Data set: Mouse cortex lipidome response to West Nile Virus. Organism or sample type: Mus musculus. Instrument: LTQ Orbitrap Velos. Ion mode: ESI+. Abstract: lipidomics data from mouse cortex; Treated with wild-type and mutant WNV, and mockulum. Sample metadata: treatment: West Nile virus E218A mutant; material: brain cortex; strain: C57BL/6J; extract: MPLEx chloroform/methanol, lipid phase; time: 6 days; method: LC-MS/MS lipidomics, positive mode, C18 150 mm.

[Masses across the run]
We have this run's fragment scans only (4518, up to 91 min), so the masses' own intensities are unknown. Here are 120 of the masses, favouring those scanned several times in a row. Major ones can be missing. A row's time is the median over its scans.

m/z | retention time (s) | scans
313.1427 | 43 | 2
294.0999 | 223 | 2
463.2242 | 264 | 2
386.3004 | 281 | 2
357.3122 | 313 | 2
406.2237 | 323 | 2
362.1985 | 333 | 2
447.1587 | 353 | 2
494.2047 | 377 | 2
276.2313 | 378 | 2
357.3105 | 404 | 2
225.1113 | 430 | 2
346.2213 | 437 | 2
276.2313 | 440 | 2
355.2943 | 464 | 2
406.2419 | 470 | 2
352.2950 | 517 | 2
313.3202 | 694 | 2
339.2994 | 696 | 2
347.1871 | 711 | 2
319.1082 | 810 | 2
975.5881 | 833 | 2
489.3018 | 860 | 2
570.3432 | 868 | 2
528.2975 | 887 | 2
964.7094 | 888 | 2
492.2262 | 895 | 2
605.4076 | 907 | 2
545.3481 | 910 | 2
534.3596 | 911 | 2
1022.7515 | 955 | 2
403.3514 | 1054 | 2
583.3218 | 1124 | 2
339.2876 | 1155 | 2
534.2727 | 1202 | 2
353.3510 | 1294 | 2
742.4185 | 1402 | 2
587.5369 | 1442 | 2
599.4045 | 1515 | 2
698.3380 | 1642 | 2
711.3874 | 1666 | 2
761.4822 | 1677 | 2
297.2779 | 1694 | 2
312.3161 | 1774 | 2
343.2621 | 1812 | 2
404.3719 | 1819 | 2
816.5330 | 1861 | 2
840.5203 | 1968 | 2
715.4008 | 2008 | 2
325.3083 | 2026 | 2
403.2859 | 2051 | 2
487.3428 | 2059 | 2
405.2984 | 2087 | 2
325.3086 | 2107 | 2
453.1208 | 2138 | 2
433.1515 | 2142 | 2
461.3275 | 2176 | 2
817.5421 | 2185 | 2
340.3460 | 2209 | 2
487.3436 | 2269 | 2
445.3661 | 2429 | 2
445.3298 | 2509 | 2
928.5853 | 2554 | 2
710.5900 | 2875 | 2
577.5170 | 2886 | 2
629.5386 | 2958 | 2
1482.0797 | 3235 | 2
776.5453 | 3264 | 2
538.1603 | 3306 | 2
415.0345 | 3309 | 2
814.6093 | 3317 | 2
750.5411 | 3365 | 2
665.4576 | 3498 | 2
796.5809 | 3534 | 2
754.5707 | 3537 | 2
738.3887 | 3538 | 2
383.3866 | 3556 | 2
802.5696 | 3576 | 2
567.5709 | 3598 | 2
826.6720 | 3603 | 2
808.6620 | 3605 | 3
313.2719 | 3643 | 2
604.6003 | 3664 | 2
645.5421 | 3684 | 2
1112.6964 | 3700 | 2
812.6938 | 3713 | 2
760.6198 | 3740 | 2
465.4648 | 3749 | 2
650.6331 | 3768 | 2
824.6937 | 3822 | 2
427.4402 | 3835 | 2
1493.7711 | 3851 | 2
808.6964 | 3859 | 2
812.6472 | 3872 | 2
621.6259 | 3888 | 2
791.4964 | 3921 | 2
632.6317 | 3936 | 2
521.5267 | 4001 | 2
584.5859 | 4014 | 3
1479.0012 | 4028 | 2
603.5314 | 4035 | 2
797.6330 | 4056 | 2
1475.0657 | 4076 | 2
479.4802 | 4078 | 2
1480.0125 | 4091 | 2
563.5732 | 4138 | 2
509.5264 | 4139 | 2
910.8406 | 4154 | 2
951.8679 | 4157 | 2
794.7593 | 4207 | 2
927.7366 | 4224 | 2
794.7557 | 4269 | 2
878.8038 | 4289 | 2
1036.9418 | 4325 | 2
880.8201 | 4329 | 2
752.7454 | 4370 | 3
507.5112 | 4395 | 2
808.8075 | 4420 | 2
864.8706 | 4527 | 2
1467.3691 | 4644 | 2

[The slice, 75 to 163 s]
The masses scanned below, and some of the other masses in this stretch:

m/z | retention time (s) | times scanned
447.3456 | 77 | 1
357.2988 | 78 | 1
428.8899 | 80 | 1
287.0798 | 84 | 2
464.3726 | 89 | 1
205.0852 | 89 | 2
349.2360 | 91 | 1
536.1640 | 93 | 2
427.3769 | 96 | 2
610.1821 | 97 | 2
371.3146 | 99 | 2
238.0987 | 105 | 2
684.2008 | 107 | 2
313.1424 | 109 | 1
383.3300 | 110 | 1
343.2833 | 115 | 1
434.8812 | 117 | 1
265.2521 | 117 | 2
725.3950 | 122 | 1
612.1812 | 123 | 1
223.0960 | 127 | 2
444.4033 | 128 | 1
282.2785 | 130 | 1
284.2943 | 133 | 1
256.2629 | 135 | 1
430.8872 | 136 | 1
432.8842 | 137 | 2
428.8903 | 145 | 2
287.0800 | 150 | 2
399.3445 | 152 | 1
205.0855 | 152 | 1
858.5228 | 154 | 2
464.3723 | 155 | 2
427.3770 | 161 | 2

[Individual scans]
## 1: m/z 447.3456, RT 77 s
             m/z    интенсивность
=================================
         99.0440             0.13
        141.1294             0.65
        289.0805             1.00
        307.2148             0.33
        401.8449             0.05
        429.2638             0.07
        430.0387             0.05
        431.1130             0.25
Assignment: Tentative composition C28H47O4+. This scan alone may not settle the call. Much of the strong signal is not assigned to this ion.

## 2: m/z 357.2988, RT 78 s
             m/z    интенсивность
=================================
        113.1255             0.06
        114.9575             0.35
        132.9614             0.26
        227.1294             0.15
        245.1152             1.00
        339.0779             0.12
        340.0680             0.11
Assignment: The ion is C21H41O4+. This scan alone may not settle the call. Much of the strong signal is not assigned to this ion.

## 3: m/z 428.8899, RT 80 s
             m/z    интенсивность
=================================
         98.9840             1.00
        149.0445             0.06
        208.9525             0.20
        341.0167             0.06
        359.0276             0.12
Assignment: [M+H]+ of C9H15Cl6O4P; probably Tris(1,3-dichloro-2-propyl) phosphate, O=P(OC(CCl)CCl)(OC(CCl)CCl)OC(CCl)CCl or a near isomer.
Structure candidates for C9H15Cl6O4P [M+H]+, most likely first:
- Tris(1,3-dichloro-2-propyl) phosphate, O=P(OC(CCl)CCl)(OC(CCl)CCl)OC(CCl)CCl: 40%
- other: 60%
Assigned peaks:
- 208.9525: C3H8Cl2O4P+

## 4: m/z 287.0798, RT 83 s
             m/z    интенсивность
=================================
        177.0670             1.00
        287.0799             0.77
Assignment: Tentative composition C9H21O6P2+.
Structure candidates for C9H20O6P2 [M+H]+, most likely first:
- CCC1(COP(C)(=O)OC)COP(C)(=O)OC1: 29%
- other: 71%
Assigned peaks:
- 287.0799: C9H21O6P2+ precursor
- 177.0670: C7H14O3P+ (C2H7O3P lost)

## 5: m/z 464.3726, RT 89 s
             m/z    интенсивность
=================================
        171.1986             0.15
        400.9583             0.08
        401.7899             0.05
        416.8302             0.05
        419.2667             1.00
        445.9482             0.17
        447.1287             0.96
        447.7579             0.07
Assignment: Tentative composition C28H50NO4+. This scan alone may not settle the call. Much of the strong signal is not assigned to this ion.

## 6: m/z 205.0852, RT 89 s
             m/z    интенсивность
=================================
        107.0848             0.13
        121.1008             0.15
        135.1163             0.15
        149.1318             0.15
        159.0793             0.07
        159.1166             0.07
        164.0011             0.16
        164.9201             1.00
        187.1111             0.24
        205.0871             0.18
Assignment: Reads as inorganic or metal-containing ion. This scan alone may not settle the call.

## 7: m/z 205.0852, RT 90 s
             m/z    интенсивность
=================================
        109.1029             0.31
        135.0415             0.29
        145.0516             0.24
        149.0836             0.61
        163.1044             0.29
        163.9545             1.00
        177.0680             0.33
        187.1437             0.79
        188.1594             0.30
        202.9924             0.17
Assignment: Reads as inorganic or metal-containing ion. This scan alone may not settle the call.

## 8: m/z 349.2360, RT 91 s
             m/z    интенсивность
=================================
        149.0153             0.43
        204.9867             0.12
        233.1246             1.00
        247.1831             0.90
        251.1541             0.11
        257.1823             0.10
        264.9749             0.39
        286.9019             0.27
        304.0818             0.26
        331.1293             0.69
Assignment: Tentative composition C21H33O4+. This scan alone may not settle the call. Much of the strong signal is not assigned to this ion.

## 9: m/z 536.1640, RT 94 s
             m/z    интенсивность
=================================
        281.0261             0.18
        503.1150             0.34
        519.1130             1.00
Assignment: Reads as siloxane background ion. This scan alone may not settle the call.

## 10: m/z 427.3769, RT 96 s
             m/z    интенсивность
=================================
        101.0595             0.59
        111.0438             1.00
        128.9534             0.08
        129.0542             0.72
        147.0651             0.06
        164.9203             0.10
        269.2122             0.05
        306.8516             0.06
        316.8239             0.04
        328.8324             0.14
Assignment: Formula candidates: C26H51O4+, score 0.74. The first would be C26H50O4 as [M+H]+. If C26H51O4+: peaks explained: 147.0651 C6H11O4+, 129.0542 C6H9O3+, 111.0438 C6H7O2+, 101.0595 C5H9O2+.

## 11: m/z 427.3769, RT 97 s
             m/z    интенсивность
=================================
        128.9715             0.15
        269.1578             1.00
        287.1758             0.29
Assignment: The ion is C26H51O4+. This scan alone may not settle the call. Much of the strong signal is not assigned to this ion.

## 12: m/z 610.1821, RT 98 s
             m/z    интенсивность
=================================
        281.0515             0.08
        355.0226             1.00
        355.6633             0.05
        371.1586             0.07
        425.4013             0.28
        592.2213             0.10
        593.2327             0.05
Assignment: Reads as siloxane background ion. This scan alone may not settle the call.

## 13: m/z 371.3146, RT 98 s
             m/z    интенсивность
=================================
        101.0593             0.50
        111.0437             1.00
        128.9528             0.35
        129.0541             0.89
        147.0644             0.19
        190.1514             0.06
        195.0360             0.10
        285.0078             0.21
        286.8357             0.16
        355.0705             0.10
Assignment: [M+H]+ of C22H42O4; best candidate, uncertain: Di(2-ethylhexyl) adipate, CCCCC(CC)COC(=O)CCCCC(=O)OCC(CC)CCCC. This scan alone may not settle the call.
Structure candidates for C22H42O4 [M+H]+, most likely first:
- Di(2-ethylhexyl) adipate, CCCCC(CC)COC(=O)CCCCC(=O)OCC(CC)CCCC: 52%
- Dioctyl adipate, CCCCCCCCOC(=O)CCCCC(=O)OCCCCCCCC: 9%
- other: 39%
Assigned peaks:
- 147.0644: C6H11O4+
- 129.0541: C6H9O3+
- 111.0437: C6H7O2+
- 101.0593: C5H9O2+

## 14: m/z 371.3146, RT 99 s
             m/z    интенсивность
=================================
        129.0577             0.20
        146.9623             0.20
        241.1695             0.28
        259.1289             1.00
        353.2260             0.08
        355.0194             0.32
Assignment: The ion is C22H43O4+. This scan alone may not settle the call. Much of the strong signal is not assigned to this ion.

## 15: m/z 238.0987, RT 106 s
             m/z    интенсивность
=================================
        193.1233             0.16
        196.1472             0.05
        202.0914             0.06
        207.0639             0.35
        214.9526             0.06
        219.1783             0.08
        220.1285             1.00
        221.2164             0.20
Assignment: The ion is C13H17ClNO+. This scan alone may not settle the call. Much of the strong signal is not assigned to this ion.

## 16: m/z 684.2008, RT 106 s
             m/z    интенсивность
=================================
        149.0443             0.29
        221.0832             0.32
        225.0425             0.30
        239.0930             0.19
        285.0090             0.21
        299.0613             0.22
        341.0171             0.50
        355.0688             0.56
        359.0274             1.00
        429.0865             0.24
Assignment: Reads as siloxane background ion.

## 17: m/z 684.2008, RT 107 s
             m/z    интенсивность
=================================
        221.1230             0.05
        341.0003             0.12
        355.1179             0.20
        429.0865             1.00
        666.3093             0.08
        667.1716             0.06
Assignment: Reads as siloxane background ion. This scan alone may not settle the call.

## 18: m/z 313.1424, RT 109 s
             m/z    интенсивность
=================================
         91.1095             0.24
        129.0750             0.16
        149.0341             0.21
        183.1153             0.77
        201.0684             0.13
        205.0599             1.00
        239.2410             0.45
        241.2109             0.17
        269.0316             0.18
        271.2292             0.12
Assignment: Tentative composition C19H21O4+. This scan alone may not settle the call.

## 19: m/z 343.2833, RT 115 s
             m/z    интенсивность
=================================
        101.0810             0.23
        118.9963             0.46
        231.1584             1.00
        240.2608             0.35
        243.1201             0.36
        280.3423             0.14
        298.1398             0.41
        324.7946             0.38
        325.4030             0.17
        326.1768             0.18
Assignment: Tentative composition C20H39O4+. Much of the strong signal is not assigned to this ion.

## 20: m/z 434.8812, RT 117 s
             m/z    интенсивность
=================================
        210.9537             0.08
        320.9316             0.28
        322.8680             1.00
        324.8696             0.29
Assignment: Reads as inorganic or metal-containing ion.

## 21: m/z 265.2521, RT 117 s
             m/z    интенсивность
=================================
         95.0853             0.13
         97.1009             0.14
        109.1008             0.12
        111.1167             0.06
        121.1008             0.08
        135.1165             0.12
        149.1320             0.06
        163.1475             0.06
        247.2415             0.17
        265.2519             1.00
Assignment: The ion is C18H33O+.
Assigned peaks:
- 265.2519: C18H33O+ precursor
- 247.2415: C18H31+ (H2O lost)
- 163.1475: C12H19+ (C6H14O lost)
- 149.1320: C11H17+ (C7H16O lost)
- 135.1165: C10H15+ (C8H18O lost)
- 121.1008: C9H13+ (C9H20O lost)
- 111.1167: C8H15+ (C10H18O lost)
- 109.1008: C8H13+ (C10H20O lost)
- 97.1009: C7H13+ (C11H20O lost)
- 95.0853: C7H11+ (C11H22O lost)

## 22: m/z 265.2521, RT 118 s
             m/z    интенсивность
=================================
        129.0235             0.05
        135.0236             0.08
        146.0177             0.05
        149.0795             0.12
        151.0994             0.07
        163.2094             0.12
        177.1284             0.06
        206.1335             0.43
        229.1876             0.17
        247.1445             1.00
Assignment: Tentative composition C18H33O+. This scan alone may not settle the call. Much of the strong signal is not assigned to this ion.

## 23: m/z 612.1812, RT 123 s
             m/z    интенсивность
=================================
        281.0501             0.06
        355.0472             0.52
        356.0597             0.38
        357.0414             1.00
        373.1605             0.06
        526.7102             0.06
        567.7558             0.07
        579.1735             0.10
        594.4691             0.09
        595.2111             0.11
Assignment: Reads as siloxane background ion. This scan alone may not settle the call.

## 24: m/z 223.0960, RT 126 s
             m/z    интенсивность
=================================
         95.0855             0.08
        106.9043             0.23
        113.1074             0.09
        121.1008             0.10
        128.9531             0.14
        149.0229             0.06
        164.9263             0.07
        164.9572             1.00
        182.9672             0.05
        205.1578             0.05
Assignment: Tentative composition C12H15O4+. Another ion of the same compound would help confirm this. Much of the strong signal is not assigned to this ion.

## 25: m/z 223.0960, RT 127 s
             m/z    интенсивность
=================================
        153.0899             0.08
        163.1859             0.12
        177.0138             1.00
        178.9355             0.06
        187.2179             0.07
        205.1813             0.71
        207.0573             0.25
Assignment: Tentative composition C12H15O4+. Another ion of the same compound would help confirm this. Much of the strong signal is not assigned to this ion.

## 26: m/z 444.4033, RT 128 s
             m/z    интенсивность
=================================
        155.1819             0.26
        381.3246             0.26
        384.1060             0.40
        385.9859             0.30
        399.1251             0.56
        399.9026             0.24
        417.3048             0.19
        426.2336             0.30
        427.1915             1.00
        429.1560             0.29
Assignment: Tentative composition C26H54NO4+. Much of the strong signal is not assigned to this ion.

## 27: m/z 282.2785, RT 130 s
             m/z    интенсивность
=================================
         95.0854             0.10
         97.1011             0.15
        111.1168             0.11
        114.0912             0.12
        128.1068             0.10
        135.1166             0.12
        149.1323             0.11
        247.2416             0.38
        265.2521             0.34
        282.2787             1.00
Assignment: Tentatively the lipid FA 18:1 amide (C18H35NO, [M+H]+).
Assigned peaks:
- 282.2787: C18H36NO+ precursor
- 265.2521: C18H33O+ (NH3 lost)
- 247.2416: C18H31+ (H2O + NH3 lost)
- 149.1323: C11H17+
- 135.1166: C10H15+
- 128.1068: C7H14NO+ (C11H22 lost)
- 114.0912: C6H12NO+ (C12H24 lost)
- 111.1168: C8H15+ (C10H21NO lost)
- 97.1011: C7H13+ (C11H23NO lost)
- 95.0854: C7H11+ (C11H25NO lost)

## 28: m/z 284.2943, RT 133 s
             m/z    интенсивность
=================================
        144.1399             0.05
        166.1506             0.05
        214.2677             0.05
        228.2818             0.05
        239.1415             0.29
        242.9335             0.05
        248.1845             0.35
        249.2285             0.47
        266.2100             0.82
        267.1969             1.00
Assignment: Tentative composition C18H38NO+.

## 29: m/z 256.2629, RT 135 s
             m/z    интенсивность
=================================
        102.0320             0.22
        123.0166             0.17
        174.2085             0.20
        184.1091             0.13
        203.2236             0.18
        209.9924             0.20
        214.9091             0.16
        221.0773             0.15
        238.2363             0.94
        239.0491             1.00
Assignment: Tentative composition C16H34NO+. This scan alone may not settle the call.

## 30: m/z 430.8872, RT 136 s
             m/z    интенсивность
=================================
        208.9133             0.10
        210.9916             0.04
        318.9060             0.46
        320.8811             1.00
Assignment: Reads as inorganic or metal-containing ion. This scan alone may not settle the call.

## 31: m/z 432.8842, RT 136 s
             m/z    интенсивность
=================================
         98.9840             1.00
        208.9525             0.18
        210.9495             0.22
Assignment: Reads as inorganic or metal-containing ion.

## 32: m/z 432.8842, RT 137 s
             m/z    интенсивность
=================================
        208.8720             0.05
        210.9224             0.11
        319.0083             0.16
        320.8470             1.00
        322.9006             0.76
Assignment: Reads as inorganic or metal-containing ion. This scan alone may not settle the call.

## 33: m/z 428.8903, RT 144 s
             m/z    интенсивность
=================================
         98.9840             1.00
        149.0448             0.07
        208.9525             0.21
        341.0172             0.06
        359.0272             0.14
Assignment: [M+H]+ of C9H15Cl6O4P; probably Tris(1,3-dichloro-2-propyl) phosphate, O=P(OC(CCl)CCl)(OC(CCl)CCl)OC(CCl)CCl or a near isomer. Class: Organic phosphoric acids and derivatives.
Structure candidates for C9H15Cl6O4P [M+H]+, most likely first:
- Tris(1,3-dichloro-2-propyl) phosphate, O=P(OC(CCl)CCl)(OC(CCl)CCl)OC(CCl)CCl: 40%
- other: 60%
Assigned peaks:
- 208.9525: C3H8Cl2O4P+

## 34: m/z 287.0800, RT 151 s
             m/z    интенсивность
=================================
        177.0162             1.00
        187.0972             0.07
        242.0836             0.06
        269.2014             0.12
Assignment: Formula candidates: C10H15N4O4S+, score 0.56. The first would be C10H14N4O4S as [M+H]+.

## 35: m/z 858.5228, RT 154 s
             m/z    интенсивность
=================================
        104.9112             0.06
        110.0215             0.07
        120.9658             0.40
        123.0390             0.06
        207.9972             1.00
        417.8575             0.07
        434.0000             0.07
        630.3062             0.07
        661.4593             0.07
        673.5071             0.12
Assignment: C46H78NNaO10P+; most likely C46H78NO10P as [M+Na]+. No structure assigned.
Assigned peaks:
- 207.9972: C3H8NNaO6P+
- 110.0215: C3H5NNaO2+

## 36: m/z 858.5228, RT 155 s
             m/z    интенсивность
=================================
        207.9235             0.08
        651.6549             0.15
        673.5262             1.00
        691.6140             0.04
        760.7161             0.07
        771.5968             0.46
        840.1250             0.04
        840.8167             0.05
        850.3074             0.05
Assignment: Tentatively the lipid PS 42:9 (C48H76NO10P, [M+H]+).

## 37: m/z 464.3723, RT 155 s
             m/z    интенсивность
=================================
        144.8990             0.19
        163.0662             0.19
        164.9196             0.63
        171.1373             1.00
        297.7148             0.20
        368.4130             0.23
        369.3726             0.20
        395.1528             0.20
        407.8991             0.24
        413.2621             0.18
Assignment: The ion is C28H50NO4+. Much of the strong signal is not assigned to this ion.

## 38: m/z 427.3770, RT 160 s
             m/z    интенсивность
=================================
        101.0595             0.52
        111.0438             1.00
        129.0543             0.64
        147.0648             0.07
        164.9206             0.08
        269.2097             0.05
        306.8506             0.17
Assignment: C26H51O4+; most likely C26H50O4 as [M+H]+. No structure assigned.
Structure candidates for C26H50O4 [M+H]+, most likely first:
- bis(8-methylnonyl) hexanedioate, CC(C)CCCCCCCOC(=O)CCCCC(=O)OCCCCCCCC(C)C: 21%
- didecyl hexanedioate, CCCCCCCCCCOC(=O)CCCCC(=O)OCCCCCCCCCC: 8%
- bis(5-methyl-2-propan-2-ylhexyl) hexanedioate, CC(C)CCC(COC(=O)CCCCC(=O)OCC(CCC(C)C)C(C)C)C(C)C: 3%
- other: 68%
Assigned peaks:
- 269.2097: C16H29O3+ (C10H22O lost)
- 147.0648: C6H11O4+
- 129.0543: C6H9O3+
- 111.0438: C6H7O2+
- 101.0595: C5H9O2+

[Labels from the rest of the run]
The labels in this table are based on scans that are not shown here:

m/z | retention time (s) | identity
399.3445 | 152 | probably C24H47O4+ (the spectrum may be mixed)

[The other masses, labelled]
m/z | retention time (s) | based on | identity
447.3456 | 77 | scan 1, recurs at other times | tentatively C28H47O4+ (the spectrum may be mixed) (perhaps background, or a peak's tail)
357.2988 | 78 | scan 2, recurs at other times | probably C21H41O4+ (the spectrum may be mixed) (perhaps background, or a peak's tail)
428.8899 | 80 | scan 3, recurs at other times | likely Tris(1,3-dichloro-2-propyl) phosphate or an isomer, C9H15Cl6O4P [M+H]+, usually a lab contaminant (perhaps background, or a peak's tail)
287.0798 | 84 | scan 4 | tentatively C9H21O6P2+
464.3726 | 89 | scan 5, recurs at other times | tentatively C28H50NO4+ (the spectrum may be mixed) (perhaps background, or a peak's tail)
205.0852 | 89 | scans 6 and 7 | probably an inorganic or metal-containing ion
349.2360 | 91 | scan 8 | tentatively C21H33O4+ (the spectrum may be mixed)
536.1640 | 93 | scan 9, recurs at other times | probably a siloxane background ion (perhaps background, or a peak's tail)
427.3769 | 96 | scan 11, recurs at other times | probably C26H51O4+ (the spectrum may be mixed) (perhaps background, or a peak's tail)
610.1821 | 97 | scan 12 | probably a siloxane background ion
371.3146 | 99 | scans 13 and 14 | tentatively Di(2-ethylhexyl) adipate, C22H42O4 [M+H]+, usually a lab contaminant
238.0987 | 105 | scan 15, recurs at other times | probably C13H17ClNO+ (the spectrum may be mixed) (perhaps background, or a peak's tail)
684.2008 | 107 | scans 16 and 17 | probably a siloxane background ion
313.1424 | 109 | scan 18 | tentatively C19H21O4+
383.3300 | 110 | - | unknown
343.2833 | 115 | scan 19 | tentatively C20H39O4+ (the spectrum may be mixed)
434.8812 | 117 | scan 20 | probably an inorganic or metal-containing ion
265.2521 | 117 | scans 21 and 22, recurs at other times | C18H33O+ (perhaps background, or a peak's tail)
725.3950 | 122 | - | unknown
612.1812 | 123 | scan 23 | probably a siloxane background ion
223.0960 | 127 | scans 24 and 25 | tentatively C12H15O4+ (the spectrum may be mixed)
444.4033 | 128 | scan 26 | tentatively C26H54NO4+ (the spectrum may be mixed)
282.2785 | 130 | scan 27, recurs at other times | tentatively FA 18:1 amide, C18H35NO [M+H]+, usually a lab contaminant (perhaps background, or a peak's tail)
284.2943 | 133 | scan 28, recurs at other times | tentatively C18H38NO+ (perhaps background, or a peak's tail)
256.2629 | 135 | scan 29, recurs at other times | tentatively C16H34NO+ (perhaps background, or a peak's tail)
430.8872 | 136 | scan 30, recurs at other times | probably an inorganic or metal-containing ion (perhaps background, or a peak's tail)
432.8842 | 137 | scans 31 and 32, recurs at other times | probably an inorganic or metal-containing ion (perhaps background, or a peak's tail)
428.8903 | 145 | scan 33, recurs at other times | likely Tris(1,3-dichloro-2-propyl) phosphate or an isomer, C9H15Cl6O4P [M+H]+, usually a lab contaminant (perhaps background, or a peak's tail)
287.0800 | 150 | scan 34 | unknown
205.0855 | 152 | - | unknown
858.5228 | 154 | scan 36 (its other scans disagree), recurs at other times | tentatively PS 42:9, C48H76NO10P [M+H]+ (perhaps background, or a peak's tail)
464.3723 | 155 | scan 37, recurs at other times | probably C28H50NO4+ (the spectrum may be mixed) (perhaps background, or a peak's tail)
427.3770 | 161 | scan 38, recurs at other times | probably C26H50O4 [M+H]+ (perhaps background, or a peak's tail)